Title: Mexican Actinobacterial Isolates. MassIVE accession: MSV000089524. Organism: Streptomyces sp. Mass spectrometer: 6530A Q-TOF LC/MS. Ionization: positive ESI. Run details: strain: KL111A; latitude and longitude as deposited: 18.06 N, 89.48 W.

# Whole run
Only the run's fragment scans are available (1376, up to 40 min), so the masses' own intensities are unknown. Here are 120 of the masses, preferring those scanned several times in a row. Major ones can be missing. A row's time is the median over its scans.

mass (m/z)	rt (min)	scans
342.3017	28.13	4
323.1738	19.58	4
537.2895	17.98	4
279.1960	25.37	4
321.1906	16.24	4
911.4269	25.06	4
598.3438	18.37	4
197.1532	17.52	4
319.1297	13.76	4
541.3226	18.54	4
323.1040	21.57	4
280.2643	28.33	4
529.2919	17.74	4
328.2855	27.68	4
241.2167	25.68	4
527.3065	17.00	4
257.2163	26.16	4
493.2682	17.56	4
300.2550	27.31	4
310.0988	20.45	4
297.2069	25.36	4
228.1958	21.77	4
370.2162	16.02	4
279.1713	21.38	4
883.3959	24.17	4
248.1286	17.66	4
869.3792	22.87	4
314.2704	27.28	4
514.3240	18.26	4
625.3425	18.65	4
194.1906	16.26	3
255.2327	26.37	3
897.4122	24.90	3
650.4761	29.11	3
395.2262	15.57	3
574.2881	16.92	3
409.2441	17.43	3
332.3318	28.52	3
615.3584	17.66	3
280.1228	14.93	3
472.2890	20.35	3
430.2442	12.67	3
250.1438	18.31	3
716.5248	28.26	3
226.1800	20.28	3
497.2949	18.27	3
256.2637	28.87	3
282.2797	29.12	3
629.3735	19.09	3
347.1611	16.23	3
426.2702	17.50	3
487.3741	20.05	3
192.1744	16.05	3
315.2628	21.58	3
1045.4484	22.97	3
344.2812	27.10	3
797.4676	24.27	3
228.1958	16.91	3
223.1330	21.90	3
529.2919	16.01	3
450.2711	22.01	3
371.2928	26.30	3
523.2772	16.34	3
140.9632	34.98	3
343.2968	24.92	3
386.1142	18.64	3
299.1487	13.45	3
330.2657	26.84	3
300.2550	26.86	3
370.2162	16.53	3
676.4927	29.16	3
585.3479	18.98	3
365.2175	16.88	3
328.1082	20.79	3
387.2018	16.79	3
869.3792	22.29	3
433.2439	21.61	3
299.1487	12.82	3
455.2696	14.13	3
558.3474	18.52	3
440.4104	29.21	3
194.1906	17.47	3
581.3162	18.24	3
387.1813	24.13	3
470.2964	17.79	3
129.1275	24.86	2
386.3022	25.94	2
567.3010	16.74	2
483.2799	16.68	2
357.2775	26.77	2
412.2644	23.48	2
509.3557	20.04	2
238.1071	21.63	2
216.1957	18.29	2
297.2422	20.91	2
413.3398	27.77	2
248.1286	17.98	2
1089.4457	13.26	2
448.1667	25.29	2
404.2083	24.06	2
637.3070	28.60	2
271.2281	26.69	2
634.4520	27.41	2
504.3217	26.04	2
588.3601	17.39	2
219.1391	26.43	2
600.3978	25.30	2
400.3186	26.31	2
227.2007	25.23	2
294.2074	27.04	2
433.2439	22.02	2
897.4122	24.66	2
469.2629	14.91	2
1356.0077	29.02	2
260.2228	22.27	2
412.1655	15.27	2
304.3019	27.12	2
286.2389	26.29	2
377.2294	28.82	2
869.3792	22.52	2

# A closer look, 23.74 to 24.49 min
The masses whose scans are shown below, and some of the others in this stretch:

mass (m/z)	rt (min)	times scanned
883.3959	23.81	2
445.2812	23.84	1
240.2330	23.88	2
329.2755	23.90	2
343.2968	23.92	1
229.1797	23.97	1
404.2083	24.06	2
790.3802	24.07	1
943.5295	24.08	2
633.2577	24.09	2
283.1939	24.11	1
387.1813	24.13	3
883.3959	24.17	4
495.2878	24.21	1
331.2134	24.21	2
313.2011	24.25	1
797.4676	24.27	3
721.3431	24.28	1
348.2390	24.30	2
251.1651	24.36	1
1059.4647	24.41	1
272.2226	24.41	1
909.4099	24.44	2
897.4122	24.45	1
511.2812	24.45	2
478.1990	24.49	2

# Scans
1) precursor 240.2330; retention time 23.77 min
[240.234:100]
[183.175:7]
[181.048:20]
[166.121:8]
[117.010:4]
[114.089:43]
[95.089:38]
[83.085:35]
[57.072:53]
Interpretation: Best ion formula, uncertain: C15H30NO+. Possibly formed in the source.

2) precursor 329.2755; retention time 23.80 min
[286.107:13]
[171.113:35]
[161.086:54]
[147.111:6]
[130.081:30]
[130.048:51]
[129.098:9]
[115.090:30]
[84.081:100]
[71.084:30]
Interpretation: By mass alone: 147.111 C6H15N2O2+, 84.081 C5H10N+, 71.084 C5H11+. Commonly read as 84.081 (lysine or pipecolate immonium), though other structures fit.

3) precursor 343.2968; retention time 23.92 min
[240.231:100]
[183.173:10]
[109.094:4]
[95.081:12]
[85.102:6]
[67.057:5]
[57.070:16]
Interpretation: Lauramidopropyl betaine, C19H38N2O3, [M+H]+, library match (level 2). SMILES CCCCCCCCCCCC(=O)NCCC[N+](C)(C)CC(=O)[O-] Chain isomers are possible. Belongs to Organic acids and derivatives > Carboxylic acids and derivatives.
Peak assignments: 240.231 = C15H30NO+; 183.173 = C12H23O+; 85.102 = C6H13+; 57.070 = C4H9+

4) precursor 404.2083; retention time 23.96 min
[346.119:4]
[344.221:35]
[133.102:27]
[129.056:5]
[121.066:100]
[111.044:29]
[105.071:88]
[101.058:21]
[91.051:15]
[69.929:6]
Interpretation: The ion is C22H30NO6+. (p = 0.99).
Peak assignments: 133.102 = C10H13+; 129.056 = C6H9O3+; 121.066 = C8H9O+; 111.044 = C6H7O2+; 105.071 = C8H9+; 101.058 = C5H9O2+

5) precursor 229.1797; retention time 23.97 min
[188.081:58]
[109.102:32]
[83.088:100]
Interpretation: Best ion formula, uncertain: C13H25O3+. Much of the strong signal is not assigned to this ion.

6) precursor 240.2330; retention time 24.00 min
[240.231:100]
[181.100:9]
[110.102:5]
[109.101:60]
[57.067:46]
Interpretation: Best ion formula, uncertain: C15H30NO+. (p = 0.90).
Peak assignments: 240.231 = C15H30NO+ (precursor); 109.101 = C8H13+

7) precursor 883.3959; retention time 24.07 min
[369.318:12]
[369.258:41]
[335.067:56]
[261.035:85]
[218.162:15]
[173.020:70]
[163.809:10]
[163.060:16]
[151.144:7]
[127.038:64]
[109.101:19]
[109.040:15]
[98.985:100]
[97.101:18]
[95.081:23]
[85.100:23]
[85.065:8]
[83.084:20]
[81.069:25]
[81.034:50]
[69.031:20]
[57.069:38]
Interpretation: By mass alone: 97.101 C7H13+, 85.100 C6H13+, 83.084 C6H11+, 57.069 C4H9+.

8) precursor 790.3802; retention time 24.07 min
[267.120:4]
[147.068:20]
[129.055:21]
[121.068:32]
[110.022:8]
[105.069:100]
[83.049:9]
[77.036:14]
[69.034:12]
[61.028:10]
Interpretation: Likely formula C22H26O6 ([2M+NH4]+, ion C44H56NO12+). Another ion of the same compound would help confirm this. (p = 0.86).
Peak assignments: 267.120 = C14H19O5+; 129.055 = C6H9O3+; 110.022 = C5H4NO2+; 105.069 = C8H9+; 83.049 = C5H7O+; 69.034 = C4H5O+; 61.028 = C2H5O2+

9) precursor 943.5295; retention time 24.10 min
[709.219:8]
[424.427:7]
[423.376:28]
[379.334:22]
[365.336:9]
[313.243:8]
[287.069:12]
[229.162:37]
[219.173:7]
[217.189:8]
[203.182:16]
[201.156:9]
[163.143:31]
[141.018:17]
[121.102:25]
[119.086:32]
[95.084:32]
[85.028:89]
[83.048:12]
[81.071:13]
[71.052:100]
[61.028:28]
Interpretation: Best ion formula, uncertain: C48H79O18+. (p = 0.80).
Peak assignments: 379.334 = C28H43+; 287.069 = C19H11O3+; 219.173 = C15H23O+; 141.018 = C6H5O4+; 121.102 = C9H13+; 119.086 = C9H11+; 95.084 = C7H11+; 85.028 = C4H5O2+; 83.048 = C5H7O+; 81.071 = C6H9+; 61.028 = C2H5O2+

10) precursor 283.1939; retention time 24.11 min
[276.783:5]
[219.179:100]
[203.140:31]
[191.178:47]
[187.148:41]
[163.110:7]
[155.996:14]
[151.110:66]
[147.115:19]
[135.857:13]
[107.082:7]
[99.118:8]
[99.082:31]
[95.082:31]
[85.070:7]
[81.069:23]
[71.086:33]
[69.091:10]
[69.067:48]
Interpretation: Mass differences fit CH2O2 + H2O to 219.179. By mass alone: 99.118 C7H15+, 71.086 C5H11+.

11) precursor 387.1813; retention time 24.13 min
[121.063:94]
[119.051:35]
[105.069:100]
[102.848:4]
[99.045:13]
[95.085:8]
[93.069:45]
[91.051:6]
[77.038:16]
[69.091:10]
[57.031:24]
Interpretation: Comes out with scan 8, and the two masses fit one molecule, C22H26O6, as [2M+NH4]+ there and [M+H]+ here. That would make the ion C22H27O6+.
Peak assignments: 121.063 = C8H9O+; 119.051 = C8H7O+; 105.069 = C8H9+; 99.045 = C5H7O2+; 95.085 = C7H11+; 93.069 = C7H9+; 77.038 = C6H5+
Chance of each structure for C22H26O6 [M+H]+: Cc1ccc(C2OC3COC(c4ccc(C)cc4)OC3C(C(O)CO)O2)cc1, p=51%; Cc1ccc(C2OCC(C3OC(c4ccc(C)cc4)OC3C(O)CO)O2)cc1, p=5%; Cc1ccc(C2OCC(C(O)C(O)C3COC(c4ccc(C)cc4)O3)O2)cc1, p=4%; something else, p=40%

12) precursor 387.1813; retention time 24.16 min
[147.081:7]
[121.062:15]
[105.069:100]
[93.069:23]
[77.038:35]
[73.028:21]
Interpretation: Appears at about the same time as scan 8, and together they fit one molecule, C22H26O6, as [2M+NH4]+ there and [M+H]+ here. [M+H]+ of C22H26O6; best candidate, uncertain: Cc1ccc(C2OC3COC(c4ccc(C)cc4)OC3C(C(O)CO)O2)cc1. (p = 0.61).
Peak assignments: 147.081 = C10H11O+; 105.069 = C8H9+; 93.069 = C7H9+; 77.038 = C6H5+; 73.028 = C3H5O2+
Chance of each structure for C22H26O6 [M+H]+: Cc1ccc(C2OC3COC(c4ccc(C)cc4)OC3C(C(O)CO)O2)cc1, p=61%; Cc1ccccc1C1OC2COC(c3ccccc3C)OC2C(C(O)CO)O1, p=3%; something else, p=36%

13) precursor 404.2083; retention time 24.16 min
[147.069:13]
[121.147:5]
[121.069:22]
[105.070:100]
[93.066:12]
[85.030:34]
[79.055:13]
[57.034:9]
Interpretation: Appears at about the same time as scan 8, and together they fit one molecule, C22H26O6, as [2M+NH4]+ there and [M+NH4]+ here. So this ion is probably C22H30NO6+.
Peak assignments: 105.070 = C8H9+; 85.030 = C4H5O2+; 79.055 = C6H7+; 57.034 = C3H5O+
Chance of each structure for C22H26O6 [M+NH4]+: Cc1ccc(C2OC3COC(c4ccc(C)cc4)OC3C(C(O)CO)O2)cc1, p=28%; Cc1ccc(C2OCC(C3OC(c4ccc(C)cc4)OC3C(O)CO)O2)cc1, p=9%; Cc1ccc(C2OCC(C(O)C(O)C3COC(c4ccc(C)cc4)O3)O2)cc1, p=8%; Cc1ccc(COC2OC3COC(c4ccc(C)cc4)OC3C(O)C2O)cc1, p=6%; CC1(c2ccccc2)OC2COC(C)(c3ccccc3)OC2C(C(O)CO)O1, p=4%; something else, p=45%

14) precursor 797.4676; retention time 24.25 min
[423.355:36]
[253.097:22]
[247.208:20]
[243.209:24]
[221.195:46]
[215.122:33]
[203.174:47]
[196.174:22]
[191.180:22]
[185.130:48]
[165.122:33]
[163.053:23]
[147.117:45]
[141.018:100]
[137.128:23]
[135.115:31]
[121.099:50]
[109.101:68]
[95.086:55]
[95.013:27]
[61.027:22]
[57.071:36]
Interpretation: Best ion formula, uncertain: C42H69O14+. (p = 0.83).
Peak assignments: 247.208 = C17H27O+; 243.209 = C18H27+; 191.180 = C14H23+; 163.053 = C13H7+; 147.117 = C11H15+; 141.018 = C6H5O4+; 135.115 = C10H15+; 121.099 = C9H13+; 109.101 = C8H13+; 95.086 = C7H11+; 95.013 = C5H3O2+; 61.027 = C2H5O2+; 57.071 = C4H9+
Chance of each structure for C42H68O14 [M+H]+: Soyasaponin III, CC1(C)CC(O)C2(C)CCC3(C)C(=CCC4C5(C)CCC(OC6OC(C(=O)O)C(O)C(O)C6OC6OC(CO)C(O)C(O)C6O)C(C)(CO)C5CCC43C)C2C1, p=15%; something else, p=85%

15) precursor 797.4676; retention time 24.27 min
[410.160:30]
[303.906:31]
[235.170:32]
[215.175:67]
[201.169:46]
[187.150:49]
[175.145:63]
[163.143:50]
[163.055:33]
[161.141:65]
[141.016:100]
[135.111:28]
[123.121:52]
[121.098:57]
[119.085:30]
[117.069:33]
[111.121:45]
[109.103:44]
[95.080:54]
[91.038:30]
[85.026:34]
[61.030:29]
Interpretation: The ion is C42H69O14+. Much of the strong signal is not assigned to this ion.

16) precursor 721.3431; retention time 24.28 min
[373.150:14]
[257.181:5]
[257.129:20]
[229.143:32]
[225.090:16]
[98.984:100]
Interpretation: Candidate ion formulas, none certain: C41H55O7P2+, score 0.08.

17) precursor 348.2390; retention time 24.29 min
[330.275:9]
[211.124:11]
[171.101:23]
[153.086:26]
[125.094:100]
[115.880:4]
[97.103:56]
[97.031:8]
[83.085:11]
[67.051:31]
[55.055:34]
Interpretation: Best ion formula, uncertain: C17H34NO6+. (p = 0.60).
Peak assignments: 171.101 = C9H15O3+; 125.094 = C8H13O+; 83.085 = C6H11+; 55.055 = C4H7+

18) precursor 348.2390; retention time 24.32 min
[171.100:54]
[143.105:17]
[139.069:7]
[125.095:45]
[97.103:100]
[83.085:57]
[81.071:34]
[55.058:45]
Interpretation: Best ion formula, uncertain: C17H34NO6+. (p = 0.77). Class: Fatty Acyls.
Peak assignments: 171.100 = C9H15O3+; 143.105 = C8H15O2+; 125.095 = C8H13O+; 83.085 = C6H11+; 81.071 = C6H9+

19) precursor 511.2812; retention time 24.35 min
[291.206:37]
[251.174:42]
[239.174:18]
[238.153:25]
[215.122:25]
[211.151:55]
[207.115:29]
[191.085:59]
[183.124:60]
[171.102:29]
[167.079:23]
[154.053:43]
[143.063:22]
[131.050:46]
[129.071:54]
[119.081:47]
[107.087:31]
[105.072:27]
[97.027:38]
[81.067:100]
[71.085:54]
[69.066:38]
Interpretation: By mass alone: 107.087 C8H11+, 71.085 C5H11+.

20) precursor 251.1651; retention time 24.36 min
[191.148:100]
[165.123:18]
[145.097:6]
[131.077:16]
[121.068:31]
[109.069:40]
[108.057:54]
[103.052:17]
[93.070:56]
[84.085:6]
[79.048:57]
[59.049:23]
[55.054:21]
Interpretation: Best ion formula, uncertain: C15H23O3+. Much of the strong signal is not assigned to this ion.

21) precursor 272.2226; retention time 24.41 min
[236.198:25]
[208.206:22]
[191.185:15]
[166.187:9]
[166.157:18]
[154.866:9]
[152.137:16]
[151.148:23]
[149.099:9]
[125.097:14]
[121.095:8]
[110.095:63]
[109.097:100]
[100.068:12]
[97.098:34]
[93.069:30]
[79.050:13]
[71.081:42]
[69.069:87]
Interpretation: Best ion formula, uncertain: C15H30NO3+. (p = 0.79).
Peak assignments: 236.198 = C15H26NO+; 208.206 = C14H26N+; 166.157 = C11H20N+; 151.148 = C11H19+; 125.097 = C8H13O+; 110.095 = C7H12N+; 93.069 = C7H9+; 69.069 = C5H9+

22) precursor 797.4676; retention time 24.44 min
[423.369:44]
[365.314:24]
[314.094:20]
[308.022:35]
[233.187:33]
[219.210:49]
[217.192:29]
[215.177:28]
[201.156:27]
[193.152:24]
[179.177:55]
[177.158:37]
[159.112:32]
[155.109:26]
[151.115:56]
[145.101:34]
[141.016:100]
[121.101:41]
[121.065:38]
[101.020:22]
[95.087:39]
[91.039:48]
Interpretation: Best ion formula, uncertain: C42H69O14+. (p = 0.58).
Peak assignments: 233.187 = C16H25O+; 219.210 = C16H27+; 215.177 = C16H23+; 179.177 = C13H23+; 145.101 = C11H13+; 141.016 = C6H5O4+; 121.101 = C9H13+; 121.065 = C8H9O+; 95.087 = C7H11+; 91.039 = C3H7O3+
Chance of each structure for C42H68O14 [M+H]+: Soyasaponin III, CC1(C)CC(O)C2(C)CCC3(C)C(=CCC4C5(C)CCC(OC6OC(C(=O)O)C(O)C(O)C6OC6OC(CO)C(O)C(O)C6O)C(C)(CO)C5CCC43C)C2C1, p=31%; CC1(C)CC2C3=CCC4C5(C)CCC(OC6OC(C(=O)O)C(O)C(O)C6OC6OC(CO)C(O)C(O)C6O)C(C)(CO)C5CCC4(C)C3(C)CCC2(C)CC1O, p=5%; CC1(C)CCC2(CO)C(O)CC3(C)C(=CCC4C5(C)CCC(OC6OC(C(=O)O)C(O)C(OC7OC(CO)C(O)C(O)C7O)C6O)C(C)(C)C5CCC43C)C2C1, p=4%; something else, p=60%

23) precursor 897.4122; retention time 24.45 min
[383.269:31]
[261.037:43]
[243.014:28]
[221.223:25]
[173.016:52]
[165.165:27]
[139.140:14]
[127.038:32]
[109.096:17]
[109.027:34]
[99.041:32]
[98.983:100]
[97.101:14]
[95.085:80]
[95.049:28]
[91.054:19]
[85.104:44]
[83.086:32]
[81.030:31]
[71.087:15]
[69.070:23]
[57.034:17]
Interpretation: By mass alone: 165.165 C12H21+, 97.101 C7H13+, 83.086 C6H11+, 71.087 C5H11+, 69.070 C5H9+, 57.034 C3H5O+.

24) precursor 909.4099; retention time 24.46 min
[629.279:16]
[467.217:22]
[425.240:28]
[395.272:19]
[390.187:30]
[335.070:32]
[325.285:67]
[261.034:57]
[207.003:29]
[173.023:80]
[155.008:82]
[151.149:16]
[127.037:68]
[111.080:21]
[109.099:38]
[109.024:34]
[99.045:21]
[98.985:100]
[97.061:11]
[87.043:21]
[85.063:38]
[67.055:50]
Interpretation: By mass alone: 151.149 C11H19+, 87.043 C4H7O2+, 67.055 C5H7+.

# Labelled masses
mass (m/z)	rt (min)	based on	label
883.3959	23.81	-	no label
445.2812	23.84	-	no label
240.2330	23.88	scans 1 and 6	tentatively C15H30NO+
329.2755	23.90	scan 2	no label
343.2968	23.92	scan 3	putatively Lauramidopropyl betaine or an isomer, C19H38N2O3 [M+H]+, usually a lab contaminant
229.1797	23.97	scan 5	tentatively C13H25O3+ (the spectrum may be mixed)
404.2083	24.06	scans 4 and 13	probably C22H26O6 [M+NH4]+
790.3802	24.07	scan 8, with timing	probably [2M+NH4]+ of the molecule that gives 387.1813 (C22H26O6)
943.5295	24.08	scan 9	tentatively C48H79O18+
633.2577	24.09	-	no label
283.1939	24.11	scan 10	no label
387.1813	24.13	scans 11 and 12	tentatively Cc1ccc(C2OC3COC(c4ccc(C)cc4)OC3C(C(O)CO)O2)cc1, C22H26O6 [M+H]+
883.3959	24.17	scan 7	no label
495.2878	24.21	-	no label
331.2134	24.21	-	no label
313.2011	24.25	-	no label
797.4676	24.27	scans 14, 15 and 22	tentatively C42H69O14+
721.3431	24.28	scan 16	no label
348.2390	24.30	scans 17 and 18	tentatively C17H34NO6+
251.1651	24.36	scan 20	tentatively C15H23O3+ (the spectrum may be mixed)
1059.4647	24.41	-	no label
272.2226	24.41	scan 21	tentatively C15H30NO3+
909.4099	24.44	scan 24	no label
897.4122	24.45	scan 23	no label
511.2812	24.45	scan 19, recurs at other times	no label (perhaps background, or a peak's tail)
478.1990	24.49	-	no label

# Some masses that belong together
- At 24.13 min, 2 masses probably come from one molecule, tentatively Cc1ccc(C2OC3COC(c4ccc(C)cc4)OC3C(C(O)CO)O2)cc1 (C22H26O6): 387.1813 [M+H]+ and 790.3802 [2M+NH4]+.